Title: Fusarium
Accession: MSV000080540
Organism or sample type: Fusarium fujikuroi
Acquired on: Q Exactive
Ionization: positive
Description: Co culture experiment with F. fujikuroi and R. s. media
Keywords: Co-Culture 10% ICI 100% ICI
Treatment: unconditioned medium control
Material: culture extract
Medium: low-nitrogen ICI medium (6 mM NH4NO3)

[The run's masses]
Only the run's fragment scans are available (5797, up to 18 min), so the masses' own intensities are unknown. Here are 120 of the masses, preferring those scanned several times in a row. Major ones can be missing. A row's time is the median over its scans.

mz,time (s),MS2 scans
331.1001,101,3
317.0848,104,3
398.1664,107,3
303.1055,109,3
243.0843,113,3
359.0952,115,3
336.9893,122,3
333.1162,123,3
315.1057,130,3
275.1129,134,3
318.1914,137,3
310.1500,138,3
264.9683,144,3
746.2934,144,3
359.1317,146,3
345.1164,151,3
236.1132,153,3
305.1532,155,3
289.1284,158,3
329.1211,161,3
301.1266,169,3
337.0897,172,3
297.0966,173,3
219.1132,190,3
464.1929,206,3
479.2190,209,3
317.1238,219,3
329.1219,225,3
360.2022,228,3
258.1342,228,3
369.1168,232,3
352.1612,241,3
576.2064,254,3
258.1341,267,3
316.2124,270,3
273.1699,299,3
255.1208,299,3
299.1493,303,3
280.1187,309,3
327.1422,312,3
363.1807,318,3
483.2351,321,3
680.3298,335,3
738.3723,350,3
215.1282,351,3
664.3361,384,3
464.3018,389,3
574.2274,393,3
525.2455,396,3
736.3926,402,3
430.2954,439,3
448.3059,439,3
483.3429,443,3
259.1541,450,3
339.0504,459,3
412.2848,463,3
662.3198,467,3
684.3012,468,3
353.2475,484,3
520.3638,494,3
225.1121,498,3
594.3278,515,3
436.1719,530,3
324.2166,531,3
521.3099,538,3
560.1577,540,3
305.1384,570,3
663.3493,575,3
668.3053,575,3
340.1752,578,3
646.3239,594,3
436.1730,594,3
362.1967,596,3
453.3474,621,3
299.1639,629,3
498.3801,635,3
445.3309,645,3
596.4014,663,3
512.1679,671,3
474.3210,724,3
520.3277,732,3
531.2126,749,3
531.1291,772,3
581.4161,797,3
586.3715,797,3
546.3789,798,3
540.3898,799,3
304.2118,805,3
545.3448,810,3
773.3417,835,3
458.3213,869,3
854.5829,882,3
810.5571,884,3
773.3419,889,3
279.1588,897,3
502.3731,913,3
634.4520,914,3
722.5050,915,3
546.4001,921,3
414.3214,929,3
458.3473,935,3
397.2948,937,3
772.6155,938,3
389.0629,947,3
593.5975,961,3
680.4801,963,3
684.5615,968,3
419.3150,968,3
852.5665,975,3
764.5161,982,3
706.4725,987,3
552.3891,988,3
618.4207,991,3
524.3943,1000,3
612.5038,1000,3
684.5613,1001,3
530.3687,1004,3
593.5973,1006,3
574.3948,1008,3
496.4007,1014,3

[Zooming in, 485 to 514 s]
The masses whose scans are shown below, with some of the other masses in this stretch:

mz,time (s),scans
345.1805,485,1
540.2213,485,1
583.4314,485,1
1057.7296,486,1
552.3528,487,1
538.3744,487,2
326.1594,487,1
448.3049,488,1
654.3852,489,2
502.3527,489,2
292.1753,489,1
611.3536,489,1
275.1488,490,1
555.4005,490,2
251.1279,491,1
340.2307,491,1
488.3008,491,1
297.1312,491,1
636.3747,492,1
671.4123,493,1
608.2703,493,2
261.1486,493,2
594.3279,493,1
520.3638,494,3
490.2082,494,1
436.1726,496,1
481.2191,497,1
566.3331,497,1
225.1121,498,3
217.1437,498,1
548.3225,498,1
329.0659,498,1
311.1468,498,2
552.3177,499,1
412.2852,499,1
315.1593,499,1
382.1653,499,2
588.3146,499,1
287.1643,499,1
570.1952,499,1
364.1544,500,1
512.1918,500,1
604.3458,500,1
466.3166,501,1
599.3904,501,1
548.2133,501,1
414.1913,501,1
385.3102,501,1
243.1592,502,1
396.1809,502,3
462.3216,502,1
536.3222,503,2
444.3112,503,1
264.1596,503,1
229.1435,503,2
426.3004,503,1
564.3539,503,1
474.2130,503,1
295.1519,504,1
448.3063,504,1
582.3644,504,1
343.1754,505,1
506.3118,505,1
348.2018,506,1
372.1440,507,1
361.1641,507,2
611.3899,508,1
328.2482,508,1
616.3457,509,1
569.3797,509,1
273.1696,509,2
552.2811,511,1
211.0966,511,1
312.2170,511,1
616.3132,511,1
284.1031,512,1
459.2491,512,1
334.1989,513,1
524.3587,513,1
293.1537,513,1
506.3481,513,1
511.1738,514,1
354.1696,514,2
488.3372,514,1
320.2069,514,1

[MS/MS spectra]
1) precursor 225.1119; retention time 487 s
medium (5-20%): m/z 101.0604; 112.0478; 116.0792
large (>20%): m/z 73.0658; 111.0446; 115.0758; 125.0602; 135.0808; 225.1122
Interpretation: Ion C12H17O4+, likely [M+H]+ of C12H16O4; structure open.
Peak formulas, by exact mass: 73.0658: C4H9O+ | 101.0604: C5H9O2+ | 111.0446: C6H7O2+ | 115.0758: C6H11O2+ | 125.0602: C7H9O2+ | 135.0808: C9H11O+ loss of C3H6O3 | 225.1122: C12H17O4+ (precursor)

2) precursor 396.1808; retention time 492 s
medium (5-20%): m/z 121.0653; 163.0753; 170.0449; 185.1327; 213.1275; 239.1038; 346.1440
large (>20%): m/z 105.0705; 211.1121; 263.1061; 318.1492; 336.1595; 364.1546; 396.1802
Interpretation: Ion formula C23H26NO5+; adduct and structure open.
Peak formulas, by exact mass: 105.0705: C8H9+ | 121.0653: C8H9O+ | 163.0753: C10H11O2+ | 170.0449: C7H8NO4+ | 185.1327: C14H17+ | 211.1121: C15H15O+ | 213.1275: C15H17O+ | 263.1061: C18H15O2+ | 318.1492: C21H20NO2+ loss of C2H6O3 | 336.1595: C21H22NO3+ loss of C2H4O2 | 346.1440: C22H20NO3+ | 364.1546: C22H22NO4+ loss of CH4O | 396.1802: C23H26NO5+ (precursor)

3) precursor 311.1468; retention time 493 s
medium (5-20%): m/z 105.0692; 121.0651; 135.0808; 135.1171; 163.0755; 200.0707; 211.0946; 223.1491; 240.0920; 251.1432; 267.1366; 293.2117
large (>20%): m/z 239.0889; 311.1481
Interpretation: Ion C14H24NaO6+, likely [M+Na]+ of C14H24O6; structure open.
Peak formulas, by exact mass: 121.0651: C8H9O+ | 135.0808: C9H11O+ | 135.1171: C10H15+ | 163.0755: C10H11O2+ | 211.0946: C9H16NaO4+ | 239.0889: C10H16NaO5+ loss of C4H8O | 311.1481: C14H24NaO6+ (precursor)

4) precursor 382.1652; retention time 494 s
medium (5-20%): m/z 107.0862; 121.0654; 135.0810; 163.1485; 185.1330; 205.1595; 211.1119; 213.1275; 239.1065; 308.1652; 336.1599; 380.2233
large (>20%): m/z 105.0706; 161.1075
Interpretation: Best ion formula, uncertain: C22H24NO5+.
Peak formulas, by exact mass: 105.0706: C8H9+ | 107.0862: C8H11+ | 121.0654: C8H9O+ | 135.0810: C9H11O+ | 163.1485: C12H19+ | 185.1330: C14H17+ | 211.1119: C15H15O+ | 213.1275: C15H17O+ | 239.1065: C16H15O2+ | 308.1652: C20H22NO2+ loss of C2H2O3 | 336.1599: C21H22NO3+ loss of CH2O2

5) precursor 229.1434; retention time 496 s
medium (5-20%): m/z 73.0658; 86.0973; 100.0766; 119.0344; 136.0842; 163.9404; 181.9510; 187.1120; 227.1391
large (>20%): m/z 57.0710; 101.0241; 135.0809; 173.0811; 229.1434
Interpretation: Ion C12H21O4+, likely [M+H]+ of C12H20O4; structure open.
Peak formulas, by exact mass: 57.0710: C4H9+ | 73.0658: C4H9O+ | 101.0241: C4H5O3+ | 119.0344: C4H7O4+ | 135.0809: C9H11O+ | 173.0811: C8H13O4+ loss of C4H8 | 229.1434: C12H21O4+ (precursor)

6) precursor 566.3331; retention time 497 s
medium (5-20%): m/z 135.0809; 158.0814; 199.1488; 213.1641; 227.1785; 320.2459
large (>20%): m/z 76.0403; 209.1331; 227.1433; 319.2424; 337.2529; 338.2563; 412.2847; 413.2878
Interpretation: [M+H]+ of C30H47NO9, probably CC(CCC(=O)NCC(=O)O)C1CCC2C3C(O)CC4CC(OC(=O)CCC(=O)O)CCC4(C)C3CC(O)C12C. Likely class: Steroids and steroid derivatives.
Candidates for C30H47NO9 [M+H]+, with the chance of each: CC(CCC(=O)NCC(=O)O)C1CCC2C3C(O)CC4CC(OC(=O)CCC(=O)O)CCC4(C)C3CC(O)C12C 0.71 | none of these 0.29
Peak formulas, by exact mass: 76.0403: C2H6NO2+ | 135.0809: C9H11O+ | 158.0814: C7H12NO3+ | 199.1488: C15H19+ | 209.1331: C16H17+ | 213.1641: C16H21+ | 227.1433: C16H19O+ | 337.2529: C24H33O+ | 412.2847: C26H38NO3+

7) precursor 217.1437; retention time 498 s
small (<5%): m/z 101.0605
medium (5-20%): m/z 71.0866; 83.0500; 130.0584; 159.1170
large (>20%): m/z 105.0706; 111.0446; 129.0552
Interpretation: Ion C11H21O4+, likely [M+H]+ of C11H20O4; structure open.
Peak formulas, by exact mass: 71.0866: C5H11+ | 83.0500: C5H7O+ | 105.0706: C8H9+ | 111.0446: C6H7O2+ | 129.0552: C6H9O3+ loss of C5H12O

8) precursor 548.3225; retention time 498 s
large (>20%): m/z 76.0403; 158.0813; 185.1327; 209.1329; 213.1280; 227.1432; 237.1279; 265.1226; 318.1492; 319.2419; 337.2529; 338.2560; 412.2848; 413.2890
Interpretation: Best ion formula, uncertain: C30H46NO8+.
Peak formulas, by exact mass: 76.0403: C2H6NO2+ | 158.0813: C7H12NO3+ | 185.1327: C14H17+ | 209.1329: C16H17+ | 213.1280: C15H17O+ | 227.1432: C16H19O+ | 237.1279: C17H17O+ | 265.1226: C18H17O2+ | 319.2419: C24H31+ | 337.2529: C24H33O+ | 412.2848: C26H38NO3+

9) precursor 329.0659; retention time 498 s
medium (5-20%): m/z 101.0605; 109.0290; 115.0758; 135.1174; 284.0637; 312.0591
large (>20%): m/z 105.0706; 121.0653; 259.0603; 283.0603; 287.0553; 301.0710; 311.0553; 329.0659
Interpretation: Ion C17H13O7+, likely [M+H]+ of C17H12O7; structure open.
Candidates for C17H12O7 [M+H]+, with the chance of each: Aflatoxin Q1, COc1cc2c(c3oc(=O)c4c(c13)C(O)CC4=O)C1C=COC1O2 0.13 | Aflatoxin M1, COc1cc2c(c3oc(=O)c4c(c13)CCC4=O)C1(O)C=COC1O2 0.07 | none of these 0.80
Peak formulas, by exact mass: 109.0290: C6H5O2+ | 259.0603: C14H11O5+ loss of C3H2O2 | 283.0603: C16H11O5+ loss of CH2O2 | 287.0553: C15H11O6+ loss of C2H2O | 301.0710: C16H13O6+ loss of CO | 311.0553: C17H11O6+ loss of H2O | 329.0659: C17H13O7+ (precursor)

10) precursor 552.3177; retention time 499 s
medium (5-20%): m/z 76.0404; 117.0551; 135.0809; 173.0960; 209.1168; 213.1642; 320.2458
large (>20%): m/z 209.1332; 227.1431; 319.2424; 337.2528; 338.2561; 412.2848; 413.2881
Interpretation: Low-mass fragments fit 117.0551 C5H9O3+, 76.0404 C2H6NO2+. Formula: undetermined. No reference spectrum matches.

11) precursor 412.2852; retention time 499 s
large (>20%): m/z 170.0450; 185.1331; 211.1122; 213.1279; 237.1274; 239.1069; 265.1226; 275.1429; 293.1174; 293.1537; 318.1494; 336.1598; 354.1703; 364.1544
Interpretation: Best ion formula, uncertain: C26H38NO3+. A better scan would help confirm this. Much of the strong signal is not assigned to this ion.

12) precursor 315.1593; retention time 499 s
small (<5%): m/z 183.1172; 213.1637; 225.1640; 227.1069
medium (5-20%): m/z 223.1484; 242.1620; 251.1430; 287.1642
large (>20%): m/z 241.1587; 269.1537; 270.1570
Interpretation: Ion C19H23O4+, likely [M+H]+ of C19H22O4; structure open.
Candidates for C19H22O4 [M+H]+, with the chance of each: C=C(C)C1OC(=O)C=C2C1=CC1OC(=O)C3(C)CCCC2(C)C13 0.11 | Gibberellin A120, C=C1CC23CC1CCC2C12C=CCC(C)(C(=O)O1)C2C3C(=O)O 0.04 | none of these 0.85
Peak formulas, by exact mass: 213.1637: C16H21+ | 223.1484: C17H19+ loss of C2H4O4 | 241.1587: C17H21O+ loss of C2H2O3 | 251.1430: C18H19O+ loss of CH2O2 + H2O | 269.1537: C18H21O2+ loss of CH2O2 | 287.1642: C18H23O3+ loss of CO

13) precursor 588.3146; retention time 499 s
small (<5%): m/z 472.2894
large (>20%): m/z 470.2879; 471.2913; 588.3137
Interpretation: Comes out with scan 6, and together they fit one molecule, C30H47NO9, as [M+H]+ there and [M+Na]+ here. So this ion is probably C30H47NNaO9+.
Candidates for C30H47NO9 [M+Na]+, with the chance of each: CC(CCC(=O)NCC(=O)O)C1CCC2C3C(O)CC4CC(OC(=O)CCC(=O)O)CCC4(C)C3CC(O)C12C 0.43 | none of these 0.57
Peak formulas, by exact mass: 470.2879: C26H41NNaO5+ | 588.3137: C30H47NNaO9+ (precursor)

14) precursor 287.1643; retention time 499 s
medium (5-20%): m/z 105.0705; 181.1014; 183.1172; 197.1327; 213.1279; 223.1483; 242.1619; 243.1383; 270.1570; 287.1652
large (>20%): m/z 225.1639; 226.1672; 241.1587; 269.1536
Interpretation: Ion formula C18H23O3+; adduct and structure open.
Peak formulas, by exact mass: 105.0705: C8H9+ | 181.1014: C14H13+ | 183.1172: C14H15+ | 197.1327: C15H17+ loss of C3H6O3 | 213.1279: C15H17O+ loss of C3H6O2 | 223.1483: C17H19+ loss of CH2O2 + H2O | 225.1639: C17H21+ loss of CH2O3 | 241.1587: C17H21O+ loss of CH2O2 | 243.1383: C16H19O2+ loss of C2H4O | 269.1536: C18H21O2+ loss of H2O | 287.1652: C18H23O3+ (precursor)

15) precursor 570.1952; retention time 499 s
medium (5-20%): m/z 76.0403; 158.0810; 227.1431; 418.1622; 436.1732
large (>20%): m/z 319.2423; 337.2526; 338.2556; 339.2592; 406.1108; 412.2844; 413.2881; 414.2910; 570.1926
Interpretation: Best ion formula, uncertain: C27H33NNaO11+. This ion alone may not settle the call.

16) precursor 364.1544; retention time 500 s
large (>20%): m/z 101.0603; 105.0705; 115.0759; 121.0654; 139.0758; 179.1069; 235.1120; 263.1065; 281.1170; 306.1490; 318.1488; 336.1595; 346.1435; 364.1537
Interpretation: Best ion formula, uncertain: C22H22NO4+.
Peak formulas, by exact mass: 101.0603: C5H9O2+ | 105.0705: C8H9+ | 115.0759: C6H11O2+ | 121.0654: C8H9O+ | 139.0758: C8H11O2+ | 179.1069: C11H15O2+ | 235.1120: C17H15O+ | 263.1065: C18H15O2+ | 281.1170: C18H17O3+ loss of C4H5NO | 306.1490: C20H20NO2+ loss of C2H2O2 | 318.1488: C21H20NO2+ loss of CH2O2 | 336.1595: C21H22NO3+ loss of CO | 346.1435: C22H20NO3+ loss of H2O | 364.1537: C22H22NO4+ (precursor)

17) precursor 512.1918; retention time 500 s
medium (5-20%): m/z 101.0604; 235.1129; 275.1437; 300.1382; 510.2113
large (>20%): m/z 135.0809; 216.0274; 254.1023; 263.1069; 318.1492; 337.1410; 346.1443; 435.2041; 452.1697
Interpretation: Formula candidates: C27H30NO9+, score 0.58. Assuming C27H30NO9+: assigned product ions: 452.1697 C25H26NO7+, 346.1443 C22H20NO3+, 318.1492 C21H20NO2+, 300.1382 C21H18NO+, 275.1437 C20H19O+, 263.1069 C18H15O2+, 254.1023 C12H16NO5+, 235.1129 C17H15O+, 135.0809 C9H11O+, 101.0604 C5H9O2+. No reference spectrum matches.

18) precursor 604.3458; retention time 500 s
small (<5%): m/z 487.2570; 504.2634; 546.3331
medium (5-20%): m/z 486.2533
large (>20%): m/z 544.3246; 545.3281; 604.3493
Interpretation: Best ion formula, uncertain: C31H51NNaO9+.
Peak formulas, by exact mass: 544.3246: C29H47NNaO7+ loss of C2H4O2 | 604.3493: C31H51NNaO9+ (precursor)

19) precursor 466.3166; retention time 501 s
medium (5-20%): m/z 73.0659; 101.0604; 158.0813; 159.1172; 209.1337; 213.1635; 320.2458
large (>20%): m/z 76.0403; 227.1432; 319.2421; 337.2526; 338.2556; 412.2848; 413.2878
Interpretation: C26H43NO6, [M+H]+: glycocholic acid or an isomer (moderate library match). CC(CCC(=O)NCC(=O)O)C1CCC2C3C(O)CC4CC(O)CCC4(C)C3CC(O)C12C.
Peak formulas, by exact mass: 76.0403: C2H6NO2+ | 158.0813: C7H12NO3+ | 159.1172: C12H15+ | 209.1337: C16H17+ | 213.1635: C16H21+ | 227.1432: C16H19O+ | 319.2421: C24H31+ | 337.2526: C24H33O+ | 412.2848: C26H38NO3+ loss of 3 H2O

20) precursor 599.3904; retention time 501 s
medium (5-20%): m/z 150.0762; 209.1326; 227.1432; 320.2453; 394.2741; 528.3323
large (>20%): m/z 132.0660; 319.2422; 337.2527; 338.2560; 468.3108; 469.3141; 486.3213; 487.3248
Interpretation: Ion C31H55N2O9+, likely [M+NH4]+ of C31H51NO9; structure open. Likely class: Steroids and steroid derivatives.
Candidates for C31H51NO9 [M+NH4]+, with the chance of each: CC(=O)OC1CCC2(C)C(C1)CC(O)C1C2CC(O)C2(C)C(C(C)CCC(=O)NCC(=O)OCC(O)CO)CCC12 (in silico) 0.06 | CC(=O)OC1CC2CC(O)CCC2(C)C2CC(O)C3(C)C(C(C)CCC(=O)NCC(=O)OCC(O)CO)CCC3C12 (in silico) 0.05 | none of these 0.89
Peak formulas, by exact mass: 132.0660: C5H10NO3+ | 150.0762: C5H12NO4+ | 209.1326: C16H17+ | 227.1432: C16H19O+ | 319.2422: C24H31+ | 394.2741: C23H38O5+• | 468.3108: C29H42NO4+ | 486.3213: C29H44NO5+ | 528.3323: C31H46NO6+

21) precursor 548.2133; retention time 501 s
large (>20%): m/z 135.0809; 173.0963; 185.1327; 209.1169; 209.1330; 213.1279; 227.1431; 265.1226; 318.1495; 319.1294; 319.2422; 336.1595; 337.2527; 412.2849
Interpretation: Ion C27H34NO11+, likely [M+H]+ of C27H33NO11; structure open.
Peak formulas, by exact mass: 135.0809: C9H11O+ | 173.0963: C12H13O+ | 185.1327: C14H17+ | 209.1169: C12H17O3+ | 209.1330: C16H17+ | 213.1279: C15H17O+ | 227.1431: C16H19O+ | 265.1226: C18H17O2+ | 318.1495: C21H20NO2+ | 319.2422: C24H31+ | 336.1595: C21H22NO3+

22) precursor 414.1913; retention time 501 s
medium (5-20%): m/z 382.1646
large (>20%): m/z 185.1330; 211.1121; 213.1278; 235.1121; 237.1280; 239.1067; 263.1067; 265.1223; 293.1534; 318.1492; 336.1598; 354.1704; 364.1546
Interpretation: Ion C23H28NO6+, likely [M+H]+ of C23H27NO6; structure open.
Peak formulas, by exact mass: 185.1330: C14H17+ | 211.1121: C15H15O+ | 213.1278: C15H17O+ | 235.1121: C17H15O+ | 237.1280: C17H17O+ | 239.1067: C16H15O2+ | 263.1067: C18H15O2+ | 265.1223: C18H17O2+ | 293.1534: C20H21O2+ | 318.1492: C21H20NO2+ | 336.1598: C21H22NO3+ loss of C2H6O3 | 354.1704: C21H24NO4+ loss of C2H4O2 | 364.1546: C22H22NO4+ | 382.1646: C22H24NO5+ loss of CH4O

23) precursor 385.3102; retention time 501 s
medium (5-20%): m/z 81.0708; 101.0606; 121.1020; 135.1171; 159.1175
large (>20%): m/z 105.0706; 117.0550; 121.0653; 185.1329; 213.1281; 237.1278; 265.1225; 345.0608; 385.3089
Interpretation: Best ion formula, uncertain: C26H41O2+.
Peak formulas, by exact mass: 81.0708: C6H9+ | 101.0606: C5H9O2+ | 105.0706: C8H9+ | 121.0653: C8H9O+ | 121.1020: C9H13+ | 135.1171: C10H15+ | 159.1175: C12H15+ | 185.1329: C14H17+ | 213.1281: C15H17O+ | 385.3089: C26H41O2+ (precursor)

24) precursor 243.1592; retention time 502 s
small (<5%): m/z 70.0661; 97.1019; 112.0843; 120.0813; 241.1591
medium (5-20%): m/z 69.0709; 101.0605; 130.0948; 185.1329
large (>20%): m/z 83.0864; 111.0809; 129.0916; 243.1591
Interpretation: Ion C13H23O4+, likely [M+H]+ of C13H22O4; structure open.
Peak formulas, by exact mass: 69.0709: C5H9+ | 83.0864: C6H11+ | 101.0605: C5H9O2+ | 111.0809: C7H11O+ | 129.0916: C7H13O2+ | 243.1591: C13H23O4+ (precursor)

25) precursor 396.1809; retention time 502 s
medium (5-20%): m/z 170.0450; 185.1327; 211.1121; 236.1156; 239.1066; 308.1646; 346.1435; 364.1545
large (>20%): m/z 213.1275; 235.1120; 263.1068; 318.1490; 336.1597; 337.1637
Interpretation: Ion formula C23H26NO5+; adduct and structure open.
Peak formulas, by exact mass: 170.0450: C7H8NO4+ | 185.1327: C14H17+ | 211.1121: C15H15O+ | 213.1275: C15H17O+ | 235.1120: C17H15O+ | 239.1066: C16H15O2+ | 263.1068: C18H15O2+ | 308.1646: C20H22NO2+ loss of C3H4O3 | 318.1490: C21H20NO2+ loss of C2H6O3 | 336.1597: C21H22NO3+ loss of C2H4O2 | 346.1435: C22H20NO3+ | 364.1545: C22H22NO4+ loss of CH4O

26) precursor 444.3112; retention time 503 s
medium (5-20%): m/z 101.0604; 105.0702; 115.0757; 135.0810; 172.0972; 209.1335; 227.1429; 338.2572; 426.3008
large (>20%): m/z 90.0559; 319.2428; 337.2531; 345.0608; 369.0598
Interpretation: Ion formula C27H42NO4+; adduct and structure open. Likely class: Steroids and steroid derivatives.
Peak formulas, by exact mass: 90.0559: C3H8NO2+ | 101.0604: C5H9O2+ | 105.0702: C8H9+ | 115.0757: C6H11O2+ | 135.0810: C9H11O+ | 172.0972: C8H14NO3+ | 209.1335: C16H17+ | 227.1429: C16H19O+ | 319.2428: C24H31+ | 337.2531: C24H33O+ | 426.3008: C27H40NO3+ loss of H2O

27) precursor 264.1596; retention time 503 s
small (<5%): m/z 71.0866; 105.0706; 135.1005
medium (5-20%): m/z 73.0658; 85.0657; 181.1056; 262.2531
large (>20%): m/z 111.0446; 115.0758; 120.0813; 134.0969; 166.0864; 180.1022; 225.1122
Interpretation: Ion C15H22NO3+, likely [M+H]+ of C15H21NO3; structure open. Likely class: Carboxylic acids and derivatives.
Peak formulas, by exact mass: 71.0866: C5H11+ | 73.0658: C4H9O+ | 85.0657: C5H9O+ | 105.0706: C8H9+ | 111.0446: C6H7O2+ | 115.0758: C6H11O2+ | 120.0813: C8H10N+ | 134.0969: C9H12N+ | 166.0864: C9H12NO2+ loss of C6H10O | 180.1022: C10H14NO2+ loss of C5H8O

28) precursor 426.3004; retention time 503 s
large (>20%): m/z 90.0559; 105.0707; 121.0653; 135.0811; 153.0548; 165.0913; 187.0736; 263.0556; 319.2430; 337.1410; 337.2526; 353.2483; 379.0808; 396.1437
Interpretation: Ion C27H40NO3+, likely [M+H-2H2O]+ of C27H43NO5; structure open. Likely class: Steroids and steroid derivatives.
Peak formulas, by exact mass: 90.0559: C3H8NO2+ | 105.0707: C8H9+ | 121.0653: C8H9O+ | 135.0811: C9H11O+ | 153.0548: C8H9O3+ | 165.0913: C10H13O2+ | 319.2430: C24H31+ | 337.2526: C24H33O+ loss of C3H7NO2 | 353.2483: C24H33O2+ loss of C3H7NO

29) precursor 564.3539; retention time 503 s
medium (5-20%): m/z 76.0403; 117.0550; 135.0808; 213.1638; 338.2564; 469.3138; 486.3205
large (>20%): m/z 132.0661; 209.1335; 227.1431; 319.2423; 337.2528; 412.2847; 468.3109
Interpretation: Appears at about the same time as scan 20, and the two masses fit one molecule, C31H51NO9, as [M+NH4]+ there and [M+H-H2O]+ here. That would make the ion C31H50NO8+.
Peak formulas, by exact mass: 76.0403: C2H6NO2+ | 117.0550: C5H9O3+ | 132.0661: C5H10NO3+ | 135.0808: C9H11O+ | 209.1335: C16H17+ | 213.1638: C16H21+ | 227.1431: C16H19O+ | 337.2528: C24H33O+ | 412.2847: C26H38NO3+ | 468.3109: C29H42NO4+

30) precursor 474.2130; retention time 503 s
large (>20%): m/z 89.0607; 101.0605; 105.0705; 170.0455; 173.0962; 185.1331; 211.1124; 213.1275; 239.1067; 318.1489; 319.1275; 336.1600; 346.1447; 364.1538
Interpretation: Formula candidates: C25H32NO8+, score 0.60. Assuming C25H32NO8+: assigned product ions: 364.1538 C22H22NO4+, 346.1447 C22H20NO3+, 336.1600 C21H22NO3+, 239.1067 C16H15O2+, 213.1275 C15H17O+, 211.1124 C15H15O+, 185.1331 C14H17+, 173.0962 C12H13O+, 170.0455 C7H8NO4+, 105.0705 C8H9+, 101.0605 C5H9O2+, 89.0607 C4H9O2+. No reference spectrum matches.

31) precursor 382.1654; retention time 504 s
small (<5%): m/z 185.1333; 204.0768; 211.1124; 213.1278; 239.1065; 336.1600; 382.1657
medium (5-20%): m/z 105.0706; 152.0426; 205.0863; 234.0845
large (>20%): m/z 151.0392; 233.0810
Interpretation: Ion formula C22H24NO5+; adduct and structure open.
Peak formulas, by exact mass: 105.0706: C8H9+ | 151.0392: C8H7O3+ | 205.0863: C12H13O3+ | 233.0810: C13H13O4+ | 239.1065: C16H15O2+ | 382.1657: C22H24NO5+ (precursor)

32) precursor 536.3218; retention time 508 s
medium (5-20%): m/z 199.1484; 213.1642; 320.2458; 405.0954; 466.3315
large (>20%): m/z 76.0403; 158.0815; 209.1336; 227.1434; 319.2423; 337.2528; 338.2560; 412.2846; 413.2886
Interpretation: Low-mass fragments fit 76.0403 C2H6NO2+. Formula: undetermined. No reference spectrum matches.

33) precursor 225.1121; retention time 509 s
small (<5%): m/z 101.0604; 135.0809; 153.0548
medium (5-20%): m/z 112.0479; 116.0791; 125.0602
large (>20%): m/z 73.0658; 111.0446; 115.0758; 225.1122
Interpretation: Ion C12H17O4+, likely [M+H]+ of C12H16O4; structure open.
Peak formulas, by exact mass: 73.0658: C4H9O+ | 111.0446: C6H7O2+ | 115.0758: C6H11O2+ | 125.0602: C7H9O2+ | 135.0809: C9H11O+ loss of C3H6O3 | 225.1122: C12H17O4+ (precursor)

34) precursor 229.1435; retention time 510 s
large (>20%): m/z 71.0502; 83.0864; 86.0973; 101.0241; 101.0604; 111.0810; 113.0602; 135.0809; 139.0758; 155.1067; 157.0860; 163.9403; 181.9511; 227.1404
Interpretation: Neutral losses: C6H10O4 to 83.0864. Low-mass fragments fit 101.0604 C5H9O2+, 101.0241 C4H5O3+, 86.0973 C5H12N+, 83.0864 C6H11+, 71.0502 C4H7O+. Formula: undetermined. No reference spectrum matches.

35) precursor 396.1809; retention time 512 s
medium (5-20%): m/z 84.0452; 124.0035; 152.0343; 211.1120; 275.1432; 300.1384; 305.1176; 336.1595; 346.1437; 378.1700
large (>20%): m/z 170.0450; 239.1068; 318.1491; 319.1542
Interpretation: Ion formula C23H26NO5+; adduct and structure open.
Peak formulas, by exact mass: 84.0452: C4H6NO+ | 152.0343: C7H6NO3+ | 170.0450: C7H8NO4+ | 211.1120: C15H15O+ | 239.1068: C16H15O2+ | 275.1432: C20H19O+ | 300.1384: C21H18NO+ | 305.1176: C20H17O3+ loss of C3H9NO2 | 318.1491: C21H20NO2+ loss of C2H6O3 | 336.1595: C21H22NO3+ loss of C2H4O2 | 346.1437: C22H20NO3+ | 378.1700: C23H24NO4+ loss of H2O

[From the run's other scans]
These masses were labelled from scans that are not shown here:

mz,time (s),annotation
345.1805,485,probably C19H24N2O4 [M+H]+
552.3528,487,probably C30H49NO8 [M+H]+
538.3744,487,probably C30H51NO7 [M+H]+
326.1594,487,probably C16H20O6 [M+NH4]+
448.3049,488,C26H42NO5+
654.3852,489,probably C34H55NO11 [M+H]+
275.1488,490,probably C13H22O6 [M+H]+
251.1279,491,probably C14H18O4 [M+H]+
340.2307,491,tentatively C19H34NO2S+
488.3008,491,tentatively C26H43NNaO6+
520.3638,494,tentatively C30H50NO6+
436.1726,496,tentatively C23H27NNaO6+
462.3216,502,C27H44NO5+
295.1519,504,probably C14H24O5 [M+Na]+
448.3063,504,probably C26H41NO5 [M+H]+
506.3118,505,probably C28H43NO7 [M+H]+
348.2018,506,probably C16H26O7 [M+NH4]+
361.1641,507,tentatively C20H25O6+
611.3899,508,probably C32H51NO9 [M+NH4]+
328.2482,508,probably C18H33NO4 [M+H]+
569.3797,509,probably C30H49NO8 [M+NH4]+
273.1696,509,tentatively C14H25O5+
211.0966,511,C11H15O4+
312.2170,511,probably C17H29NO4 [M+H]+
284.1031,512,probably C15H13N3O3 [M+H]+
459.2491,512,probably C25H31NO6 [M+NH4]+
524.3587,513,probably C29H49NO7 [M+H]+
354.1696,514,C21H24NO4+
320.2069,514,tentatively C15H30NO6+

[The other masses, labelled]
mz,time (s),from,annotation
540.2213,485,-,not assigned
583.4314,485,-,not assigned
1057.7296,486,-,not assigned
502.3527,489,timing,probably [M+H-2H2O]+ of the molecule that gives 538.3744 (C30H51NO7)
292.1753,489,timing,probably [M+NH4]+ of the molecule that gives 275.1488 (C13H22O6)
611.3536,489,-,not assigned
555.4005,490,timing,probably [M+NH4]+ of the molecule that gives 538.3744 (C30H51NO7)
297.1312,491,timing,probably [M+Na]+ of the molecule that gives 275.1488 (C13H22O6)
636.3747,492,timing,probably [M+H-H2O]+ of the molecule that gives 654.3852 (C34H55NO11)
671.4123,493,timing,probably [M+NH4]+ of the molecule that gives 654.3852 (C34H55NO11)
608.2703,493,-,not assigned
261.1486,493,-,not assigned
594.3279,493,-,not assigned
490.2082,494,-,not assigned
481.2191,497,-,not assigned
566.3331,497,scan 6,"likely CC(CCC(=O)NCC(=O)O)C1CCC2C3C(O)CC4CC(OC(=O)CCC(=O)O)CCC4(C)C3CC(O)C12C, C30H47NO9 [M+H]+"
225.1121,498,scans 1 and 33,probably C12H16O4 [M+H]+
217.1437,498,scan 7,probably C11H20O4 [M+H]+
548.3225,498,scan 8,tentatively C30H46NO8+
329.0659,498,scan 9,probably C17H12O7 [M+H]+
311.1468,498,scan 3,probably C14H24O6 [M+Na]+
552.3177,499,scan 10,not assigned
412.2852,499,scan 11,tentatively C26H38NO3+ (the spectrum may be mixed)
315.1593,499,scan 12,probably C19H22O4 [M+H]+
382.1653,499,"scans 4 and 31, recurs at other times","tentatively C22H24NO5+ (perhaps background, or a peak's tail)"
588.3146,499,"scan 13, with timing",probably [M+Na]+ of the molecule that gives 566.3331 (C30H47NO9)
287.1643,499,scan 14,C18H23O3+
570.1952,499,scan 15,tentatively C27H33NNaO11+
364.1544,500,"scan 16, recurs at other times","tentatively C22H22NO4+ (perhaps background, or a peak's tail)"
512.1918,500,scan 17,not assigned
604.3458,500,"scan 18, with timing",probably [M+Na]+ of the molecule that gives 599.3904 (C31H51NO9)
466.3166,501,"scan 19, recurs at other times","tentatively glycocholic acid or an isomer, C26H43NO6 [M+H]+ (perhaps background, or a peak's tail)"
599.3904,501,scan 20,probably C31H51NO9 [M+NH4]+
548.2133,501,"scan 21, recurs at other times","probably C27H33NO11 [M+H]+ (perhaps background, or a peak's tail)"
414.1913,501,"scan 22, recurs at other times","probably C23H27NO6 [M+H]+ (perhaps background, or a peak's tail)"
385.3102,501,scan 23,tentatively C26H41O2+
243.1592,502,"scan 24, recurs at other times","probably C13H22O4 [M+H]+ (perhaps background, or a peak's tail)"
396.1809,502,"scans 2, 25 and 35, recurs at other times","C23H26NO5+ (perhaps background, or a peak's tail)"
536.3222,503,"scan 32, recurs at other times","not assigned (perhaps background, or a peak's tail)"
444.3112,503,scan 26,C27H42NO4+
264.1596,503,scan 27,probably C15H21NO3 [M+H]+
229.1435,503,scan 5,probably C12H20O4 [M+H]+
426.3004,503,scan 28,probably C27H43NO5 [M+H-2H2O]+
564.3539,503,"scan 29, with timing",probably [M+H-H2O]+ of the molecule that gives 599.3904 (C31H51NO9)
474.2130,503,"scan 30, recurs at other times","not assigned (perhaps background, or a peak's tail)"
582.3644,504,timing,probably [M+H]+ of the molecule that gives 599.3904 (C31H51NO9)
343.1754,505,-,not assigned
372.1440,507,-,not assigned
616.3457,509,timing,probably [M+Na]+ of the molecule that gives 611.3899 (C32H51NO9)
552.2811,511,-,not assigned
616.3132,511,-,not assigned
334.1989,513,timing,probably [M+Na]+ of the molecule that gives 312.2170 (C17H29NO4)
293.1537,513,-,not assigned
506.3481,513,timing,probably [M+H-H2O]+ of the molecule that gives 524.3587 (C29H49NO7)
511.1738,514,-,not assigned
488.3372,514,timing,probably [M+H-2H2O]+ of the molecule that gives 524.3587 (C29H49NO7)

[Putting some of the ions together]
- At 487 s, 3 masses probably come from one molecule, C30H51NO7: 538.3744 [M+H]+, 555.4005 [M+NH4]+ and 502.3527 [M+H-2H2O]+.
- At 489 s, 3 masses probably come from one molecule, C34H55NO11: 654.3852 [M+H]+, 671.4123 [M+NH4]+ and 636.3747 [M+H-H2O]+.
- At 490 s, 3 masses probably come from one molecule, C13H22O6: 275.1488 [M+H]+, 297.1312 [M+Na]+ and 292.1753 [M+NH4]+.
- At 497 s, 2 masses probably come from one molecule, likely CC(CCC(=O)NCC(=O)O)C1CCC2C3C(O)CC4CC(OC(=O)CCC(=O)O)CCC4(C)C3CC(O)C12C (C30H47NO9): 566.3331 [M+H]+ and 588.3146 [M+Na]+.
- At 501 s, 4 masses probably come from one molecule, C31H51NO9: 599.3904 [M+NH4]+, 582.3644 [M+H]+, 604.3458 [M+Na]+ and 564.3539 [M+H-H2O]+.
- At 508 s, 2 masses probably come from one molecule, C32H51NO9: 611.3899 [M+NH4]+ and 616.3457 [M+Na]+.
- At 511 s, 2 masses probably come from one molecule, C17H29NO4: 312.2170 [M+H]+ and 334.1989 [M+Na]+.
- At 513 s, 3 masses probably come from one molecule, C29H49NO7: 524.3587 [M+H]+, 506.3481 [M+H-H2O]+ and 488.3372 [M+H-2H2O]+.